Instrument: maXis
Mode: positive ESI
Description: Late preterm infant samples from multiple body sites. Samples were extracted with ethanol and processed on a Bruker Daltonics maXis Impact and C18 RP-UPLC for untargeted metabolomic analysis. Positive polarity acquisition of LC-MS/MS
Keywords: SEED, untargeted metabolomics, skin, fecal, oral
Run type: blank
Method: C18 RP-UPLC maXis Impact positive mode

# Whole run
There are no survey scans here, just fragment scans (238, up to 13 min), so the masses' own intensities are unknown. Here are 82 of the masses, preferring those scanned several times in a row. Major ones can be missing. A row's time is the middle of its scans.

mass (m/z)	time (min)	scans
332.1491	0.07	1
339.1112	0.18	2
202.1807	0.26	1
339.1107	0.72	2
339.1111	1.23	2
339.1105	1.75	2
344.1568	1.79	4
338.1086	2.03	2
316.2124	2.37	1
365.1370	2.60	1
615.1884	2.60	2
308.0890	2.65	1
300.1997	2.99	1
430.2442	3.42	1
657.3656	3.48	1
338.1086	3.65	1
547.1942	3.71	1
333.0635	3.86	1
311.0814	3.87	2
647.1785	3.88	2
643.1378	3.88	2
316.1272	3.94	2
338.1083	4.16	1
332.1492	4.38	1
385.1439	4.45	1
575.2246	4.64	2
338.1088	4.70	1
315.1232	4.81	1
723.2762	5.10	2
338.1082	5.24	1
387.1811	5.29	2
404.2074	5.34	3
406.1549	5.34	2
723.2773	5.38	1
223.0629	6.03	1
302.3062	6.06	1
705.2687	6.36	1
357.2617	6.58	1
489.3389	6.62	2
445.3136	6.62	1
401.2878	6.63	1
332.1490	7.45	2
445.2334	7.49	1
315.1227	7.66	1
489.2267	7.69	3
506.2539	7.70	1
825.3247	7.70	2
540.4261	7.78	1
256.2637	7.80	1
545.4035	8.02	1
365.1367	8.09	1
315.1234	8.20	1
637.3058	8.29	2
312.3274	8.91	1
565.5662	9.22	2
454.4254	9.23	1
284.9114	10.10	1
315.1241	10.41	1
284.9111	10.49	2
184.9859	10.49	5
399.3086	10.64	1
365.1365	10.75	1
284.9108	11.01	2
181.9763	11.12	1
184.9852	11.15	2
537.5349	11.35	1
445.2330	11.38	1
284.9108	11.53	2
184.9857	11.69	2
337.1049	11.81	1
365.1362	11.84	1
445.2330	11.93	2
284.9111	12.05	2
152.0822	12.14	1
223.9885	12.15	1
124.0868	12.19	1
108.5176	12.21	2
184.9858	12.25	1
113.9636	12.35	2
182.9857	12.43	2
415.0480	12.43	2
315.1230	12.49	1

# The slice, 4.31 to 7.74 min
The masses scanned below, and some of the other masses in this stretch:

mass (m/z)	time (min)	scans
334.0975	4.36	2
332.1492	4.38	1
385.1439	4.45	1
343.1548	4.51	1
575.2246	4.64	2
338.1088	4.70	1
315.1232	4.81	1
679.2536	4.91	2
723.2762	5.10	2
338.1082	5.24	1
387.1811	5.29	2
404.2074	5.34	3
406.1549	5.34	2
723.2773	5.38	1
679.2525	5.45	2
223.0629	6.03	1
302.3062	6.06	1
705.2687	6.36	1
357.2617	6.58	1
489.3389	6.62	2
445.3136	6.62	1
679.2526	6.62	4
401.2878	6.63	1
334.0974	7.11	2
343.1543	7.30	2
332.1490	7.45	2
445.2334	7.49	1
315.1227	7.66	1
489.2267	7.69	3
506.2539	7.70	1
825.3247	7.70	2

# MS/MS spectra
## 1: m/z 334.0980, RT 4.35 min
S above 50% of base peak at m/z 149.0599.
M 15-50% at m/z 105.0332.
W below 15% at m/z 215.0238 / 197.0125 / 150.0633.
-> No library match. Formula: undetermined.

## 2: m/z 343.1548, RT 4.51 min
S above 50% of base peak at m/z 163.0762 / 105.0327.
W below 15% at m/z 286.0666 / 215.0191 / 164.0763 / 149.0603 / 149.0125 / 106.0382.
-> Tentatively Di(propylene glycol) dibenzoate, CC(COCC(C)OC(=O)c1ccccc1)OC(=O)c1ccccc1 (C20H22O5, [M+H]+).
Assigned peaks: 163.0762 = C10H11O2+; 105.0327 = C7H5O+
Candidates for C20H22O5 [M+H]+, with the chance of each: Di(propylene glycol) dibenzoate, CC(COCC(C)OC(=O)c1ccccc1)OC(=O)c1ccccc1, p=0.60; 2-(2-benzoyloxypropoxy)propyl benzoate, CC(COC(=O)c1ccccc1)OCC(C)OC(=O)c1ccccc1, p=0.11; 3-(3-benzoyloxypropoxy)propyl benzoate, O=C(OCCCOCCCOC(=O)c1ccccc1)c1ccccc1, p=0.10; 2-(1-benzoyloxypropan-2-yloxy)propyl benzoate, CC(COC(=O)c1ccccc1)OC(C)COC(=O)c1ccccc1, p=0.09; something else, p=0.10

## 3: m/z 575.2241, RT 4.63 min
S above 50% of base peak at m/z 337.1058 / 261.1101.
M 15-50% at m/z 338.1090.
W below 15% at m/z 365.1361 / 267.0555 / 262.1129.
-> Best ion formula, uncertain: C31H36NaO9+.

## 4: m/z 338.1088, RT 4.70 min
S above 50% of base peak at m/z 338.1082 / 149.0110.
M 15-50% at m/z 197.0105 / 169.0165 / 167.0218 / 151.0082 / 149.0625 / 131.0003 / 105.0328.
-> Best ion formula, uncertain: C18H18NaO5+. The selected precursor is its M+1 isotope peak.

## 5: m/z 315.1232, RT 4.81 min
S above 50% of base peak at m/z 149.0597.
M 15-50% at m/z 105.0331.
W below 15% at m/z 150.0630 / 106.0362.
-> Tentatively Diethylene glycol dibenzoate, O=C(OCCOCCOC(=O)c1ccccc1)c1ccccc1 (C18H18O5, [M+H]+).
Assigned peaks: 149.0597 = C9H9O2+; 105.0331 = C7H5O+
Candidates for C18H18O5 [M+H]+, with the chance of each: Diethylene glycol dibenzoate, O=C(OCCOCCOC(=O)c1ccccc1)c1ccccc1, p=0.56; something else, p=0.44

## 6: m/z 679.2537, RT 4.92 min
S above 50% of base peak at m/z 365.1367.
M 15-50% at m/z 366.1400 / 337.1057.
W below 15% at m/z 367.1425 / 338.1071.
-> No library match. Formula candidates: C40H39O10+ 0.14.

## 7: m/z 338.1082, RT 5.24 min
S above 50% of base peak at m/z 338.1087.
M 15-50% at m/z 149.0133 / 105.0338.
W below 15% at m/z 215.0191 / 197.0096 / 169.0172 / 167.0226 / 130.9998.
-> Best ion formula, uncertain: C18H18NaO5+. The selected precursor is its M+1 isotope peak.

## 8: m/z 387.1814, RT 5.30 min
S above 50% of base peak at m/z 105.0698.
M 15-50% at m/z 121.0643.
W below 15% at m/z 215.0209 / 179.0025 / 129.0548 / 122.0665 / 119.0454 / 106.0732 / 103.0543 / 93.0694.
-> Tentatively Cc1ccc(C2OC3COC(c4ccc(C)cc4)OC3C(C(O)CO)O2)cc1 (C22H26O6, [M+H]+).
Assigned peaks: 121.0643 = C8H9O+; 105.0698 = C8H9+; 93.0694 = C7H9+
Candidates for C22H26O6 [M+H]+, with the chance of each: Cc1ccc(C2OC3COC(c4ccc(C)cc4)OC3C(C(O)CO)O2)cc1, p=0.51; Cc1ccc(C2OCC(C3OC(c4ccc(C)cc4)OC3C(O)CO)O2)cc1, p=0.05; Cc1ccc(C2OCC(C(O)C(O)C3COC(c4ccc(C)cc4)O3)O2)cc1, p=0.04; something else, p=0.40

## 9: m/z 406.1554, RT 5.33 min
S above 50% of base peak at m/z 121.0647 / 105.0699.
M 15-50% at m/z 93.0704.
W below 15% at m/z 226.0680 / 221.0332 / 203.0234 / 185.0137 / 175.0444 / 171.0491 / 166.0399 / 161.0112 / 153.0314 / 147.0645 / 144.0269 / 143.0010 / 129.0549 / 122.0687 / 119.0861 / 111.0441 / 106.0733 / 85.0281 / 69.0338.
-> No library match. Formula: undetermined.

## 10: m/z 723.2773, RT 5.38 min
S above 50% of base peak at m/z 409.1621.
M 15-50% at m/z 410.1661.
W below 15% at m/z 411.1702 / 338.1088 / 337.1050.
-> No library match. Formula candidates: C42H43O11+ 0.13.

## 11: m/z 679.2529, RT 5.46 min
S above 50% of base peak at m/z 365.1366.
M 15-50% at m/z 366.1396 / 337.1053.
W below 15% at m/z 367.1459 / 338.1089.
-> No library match. Formula candidates: C40H39O10+ 0.13.

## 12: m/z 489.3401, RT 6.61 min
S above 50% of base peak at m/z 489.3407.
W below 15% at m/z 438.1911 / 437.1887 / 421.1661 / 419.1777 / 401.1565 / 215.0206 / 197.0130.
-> Best ion formula, uncertain: C24H50NaO8+. This ion alone may not settle the call.

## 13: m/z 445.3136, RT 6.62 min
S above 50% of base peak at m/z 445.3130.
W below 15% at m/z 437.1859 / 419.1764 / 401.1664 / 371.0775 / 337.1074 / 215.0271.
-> Best ion formula, uncertain: C22H46NaO7+. This ion alone may not settle the call.

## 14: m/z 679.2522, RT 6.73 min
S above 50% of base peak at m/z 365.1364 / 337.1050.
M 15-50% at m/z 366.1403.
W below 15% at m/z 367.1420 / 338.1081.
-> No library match. Formula candidates: C40H39O10+ 0.12.

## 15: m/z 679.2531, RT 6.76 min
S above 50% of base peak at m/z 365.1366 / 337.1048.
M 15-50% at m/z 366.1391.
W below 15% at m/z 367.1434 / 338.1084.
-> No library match. Formula candidates: C40H39O10+ 0.13.

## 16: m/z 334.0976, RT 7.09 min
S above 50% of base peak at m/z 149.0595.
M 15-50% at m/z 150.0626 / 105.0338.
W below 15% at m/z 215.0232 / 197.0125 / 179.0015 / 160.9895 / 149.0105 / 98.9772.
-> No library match. Formula: undetermined.

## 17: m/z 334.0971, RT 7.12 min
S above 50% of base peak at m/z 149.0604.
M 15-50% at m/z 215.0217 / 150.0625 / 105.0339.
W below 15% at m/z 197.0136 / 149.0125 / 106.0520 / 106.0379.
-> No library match. Formula: undetermined.

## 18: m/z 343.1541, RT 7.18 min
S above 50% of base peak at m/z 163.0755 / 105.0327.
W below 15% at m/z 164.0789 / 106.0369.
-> Tentatively Di(propylene glycol) dibenzoate, CC(COCC(C)OC(=O)c1ccccc1)OC(=O)c1ccccc1 (C20H22O5, [M+H]+). Likely class: Benzene and substituted derivatives.
Assigned peaks: 163.0755 = C10H11O2+; 105.0327 = C7H5O+
Candidates for C20H22O5 [M+H]+, with the chance of each: Di(propylene glycol) dibenzoate, CC(COCC(C)OC(=O)c1ccccc1)OC(=O)c1ccccc1, p=0.61; 2-(2-benzoyloxypropoxy)propyl benzoate, CC(COC(=O)c1ccccc1)OCC(C)OC(=O)c1ccccc1, p=0.11; 3-(3-benzoyloxypropoxy)propyl benzoate, O=C(OCCCOCCCOC(=O)c1ccccc1)c1ccccc1, p=0.10; 2-(1-benzoyloxypropan-2-yloxy)propyl benzoate, CC(COC(=O)c1ccccc1)OC(C)COC(=O)c1ccccc1, p=0.09; something else, p=0.09

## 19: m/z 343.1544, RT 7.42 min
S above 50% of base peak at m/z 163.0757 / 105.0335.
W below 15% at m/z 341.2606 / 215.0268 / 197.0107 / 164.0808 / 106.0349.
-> Tentatively Di(propylene glycol) dibenzoate, CC(COCC(C)OC(=O)c1ccccc1)OC(=O)c1ccccc1 (C20H22O5, [M+H]+). Likely class: Benzene and substituted derivatives.
Assigned peaks: 163.0757 = C10H11O2+; 105.0335 = C7H5O+
Candidates for C20H22O5 [M+H]+, with the chance of each: Di(propylene glycol) dibenzoate, CC(COCC(C)OC(=O)c1ccccc1)OC(=O)c1ccccc1, p=0.60; 2-(2-benzoyloxypropoxy)propyl benzoate, CC(COC(=O)c1ccccc1)OCC(C)OC(=O)c1ccccc1, p=0.11; 3-(3-benzoyloxypropoxy)propyl benzoate, O=C(OCCCOCCCOC(=O)c1ccccc1)c1ccccc1, p=0.10; 2-(1-benzoyloxypropan-2-yloxy)propyl benzoate, CC(COC(=O)c1ccccc1)OC(C)COC(=O)c1ccccc1, p=0.09; something else, p=0.10

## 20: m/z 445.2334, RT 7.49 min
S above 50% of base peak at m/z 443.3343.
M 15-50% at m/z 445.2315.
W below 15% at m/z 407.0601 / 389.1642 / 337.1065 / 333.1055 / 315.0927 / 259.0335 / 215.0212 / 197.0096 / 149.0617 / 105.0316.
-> Best ion formula, uncertain: C20H39NaO7P+. Some main peaks are unassigned, so the spectrum may be mixed.

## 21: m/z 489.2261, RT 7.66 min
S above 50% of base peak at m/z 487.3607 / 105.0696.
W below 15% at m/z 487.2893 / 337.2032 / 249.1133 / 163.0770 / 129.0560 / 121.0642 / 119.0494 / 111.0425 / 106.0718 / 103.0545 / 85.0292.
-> Best ion formula, uncertain: C30H33O6+. This ion alone may not settle the call.

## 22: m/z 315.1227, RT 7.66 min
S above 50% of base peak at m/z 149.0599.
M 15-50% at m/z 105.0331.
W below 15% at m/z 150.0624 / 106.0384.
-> [M+H]+ of C18H18O5; probably Diethylene glycol dibenzoate, O=C(OCCOCCOC(=O)c1ccccc1)c1ccccc1 or a near isomer.
Assigned peaks: 149.0599 = C9H9O2+; 105.0331 = C7H5O+
Candidates for C18H18O5 [M+H]+, with the chance of each: Diethylene glycol dibenzoate, O=C(OCCOCCOC(=O)c1ccccc1)c1ccccc1, p=0.42; something else, p=0.58

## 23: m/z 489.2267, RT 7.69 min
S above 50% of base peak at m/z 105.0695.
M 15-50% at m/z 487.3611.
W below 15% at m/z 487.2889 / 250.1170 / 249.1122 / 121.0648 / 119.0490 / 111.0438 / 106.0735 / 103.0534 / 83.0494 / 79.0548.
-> Best ion formula, uncertain: C30H33O6+. This ion alone may not settle the call.
Assigned peaks: 249.1122 = C14H17O4+; 121.0648 = C8H9O+; 119.0490 = C8H7O+; 105.0695 = C8H9+

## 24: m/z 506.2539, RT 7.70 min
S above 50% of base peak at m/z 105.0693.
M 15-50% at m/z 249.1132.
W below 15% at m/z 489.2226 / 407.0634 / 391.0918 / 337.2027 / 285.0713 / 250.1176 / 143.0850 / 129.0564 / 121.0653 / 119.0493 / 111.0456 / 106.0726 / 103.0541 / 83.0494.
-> Tentatively Cc1ccc(C2OCC(C3OC(c4ccc(C)cc4)OC4COC(c5ccc(C)cc5)OC43)O2)cc1 or a related isomer (C30H32O6, [M+NH4]+).
Assigned peaks: 489.2226 = C30H33O6+ (NH3 lost); 249.1132 = C14H17O4+; 143.0850 = C11H11+; 129.0564 = C6H9O3+; 121.0653 = C8H9O+; 119.0493 = C8H7O+; 111.0456 = C6H7O2+; 105.0693 = C8H9+; 103.0541 = C8H7+
Candidates for C30H32O6 [M+NH4]+, with the chance of each: Cc1ccc(C2OCC(C3OC(c4ccc(C)cc4)OC4COC(c5ccc(C)cc5)OC43)O2)cc1, p=0.19; something else, p=0.81

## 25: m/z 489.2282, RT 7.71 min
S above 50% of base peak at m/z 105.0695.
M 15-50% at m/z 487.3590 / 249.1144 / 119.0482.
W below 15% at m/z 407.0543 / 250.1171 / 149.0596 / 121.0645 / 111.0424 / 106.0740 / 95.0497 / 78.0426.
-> Elutes with scan 24, and together they fit one molecule, C30H32O6, as [M+NH4]+ there and [M+H]+ here. That would make the ion C30H33O6+.
Assigned peaks: 249.1144 = C14H17O4+; 121.0645 = C8H9O+; 119.0482 = C8H7O+; 105.0695 = C8H9+; 95.0497 = C6H7O+

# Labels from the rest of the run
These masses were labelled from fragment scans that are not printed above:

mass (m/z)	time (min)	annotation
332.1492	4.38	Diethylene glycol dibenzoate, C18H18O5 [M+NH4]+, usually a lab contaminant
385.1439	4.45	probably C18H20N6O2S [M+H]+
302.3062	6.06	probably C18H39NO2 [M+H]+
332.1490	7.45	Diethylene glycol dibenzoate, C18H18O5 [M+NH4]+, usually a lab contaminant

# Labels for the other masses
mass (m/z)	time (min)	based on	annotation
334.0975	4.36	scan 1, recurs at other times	no label (perhaps background, or a peak's tail)
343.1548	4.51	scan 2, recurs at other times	tentatively Di(propylene glycol) dibenzoate, C20H22O5 [M+H]+, usually a lab contaminant (perhaps background, or a peak's tail)
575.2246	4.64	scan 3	tentatively C31H36NaO9+
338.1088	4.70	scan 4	perhaps an isotope peak of C18H18NaO5+
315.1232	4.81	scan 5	tentatively Diethylene glycol dibenzoate, C18H18O5 [M+H]+, usually a lab contaminant
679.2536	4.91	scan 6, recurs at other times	no label (perhaps background, or a peak's tail)
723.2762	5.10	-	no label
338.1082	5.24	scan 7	perhaps an isotope peak of C18H18NaO5+
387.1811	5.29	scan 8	tentatively Cc1ccc(C2OC3COC(c4ccc(C)cc4)OC3C(C(O)CO)O2)cc1, C22H26O6 [M+H]+
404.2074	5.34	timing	probably [M+NH4]+ of the molecule that gives 387.1811 (C22H26O6)
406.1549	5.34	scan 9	no label
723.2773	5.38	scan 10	no label
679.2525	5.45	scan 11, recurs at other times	no label (perhaps background, or a peak's tail)
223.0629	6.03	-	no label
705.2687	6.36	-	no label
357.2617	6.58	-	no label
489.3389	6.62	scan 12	tentatively C24H50NaO8+
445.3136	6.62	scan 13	tentatively C22H46NaO7+
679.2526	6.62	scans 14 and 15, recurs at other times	no label (perhaps background, or a peak's tail)
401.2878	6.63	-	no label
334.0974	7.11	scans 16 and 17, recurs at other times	no label (perhaps background, or a peak's tail)
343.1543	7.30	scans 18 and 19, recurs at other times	tentatively Di(propylene glycol) dibenzoate, C20H22O5 [M+H]+, usually a lab contaminant (perhaps background, or a peak's tail)
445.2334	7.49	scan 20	tentatively C20H39NaO7P+ (the spectrum may be mixed)
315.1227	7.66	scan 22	likely Diethylene glycol dibenzoate or an isomer, C18H18O5 [M+H]+, usually a lab contaminant
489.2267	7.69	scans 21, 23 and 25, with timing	probably [M+H]+ of the molecule that gives 506.2539 (C30H32O6), usually a lab contaminant
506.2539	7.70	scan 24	tentatively Cc1ccc(C2OCC(C3OC(c4ccc(C)cc4)OC4COC(c5ccc(C)cc5)OC43)O2)cc1 or an isomer, C30H32O6 [M+NH4]+, usually a lab contaminant
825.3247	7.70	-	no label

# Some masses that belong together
- At 5.29 min, 2 masses probably come from one molecule, tentatively Cc1ccc(C2OC3COC(c4ccc(C)cc4)OC3C(C(O)CO)O2)cc1 (C22H26O6): 387.1811 [M+H]+ and 404.2074 [M+NH4]+.
- At 7.70 min, 2 masses probably come from one molecule, tentatively Cc1ccc(C2OCC(C3OC(c4ccc(C)cc4)OC4COC(c5ccc(C)cc5)OC43)O2)cc1 or an isomer (C30H32O6), usually a lab contaminant: 506.2539 [M+NH4]+ and 489.2267 [M+H]+.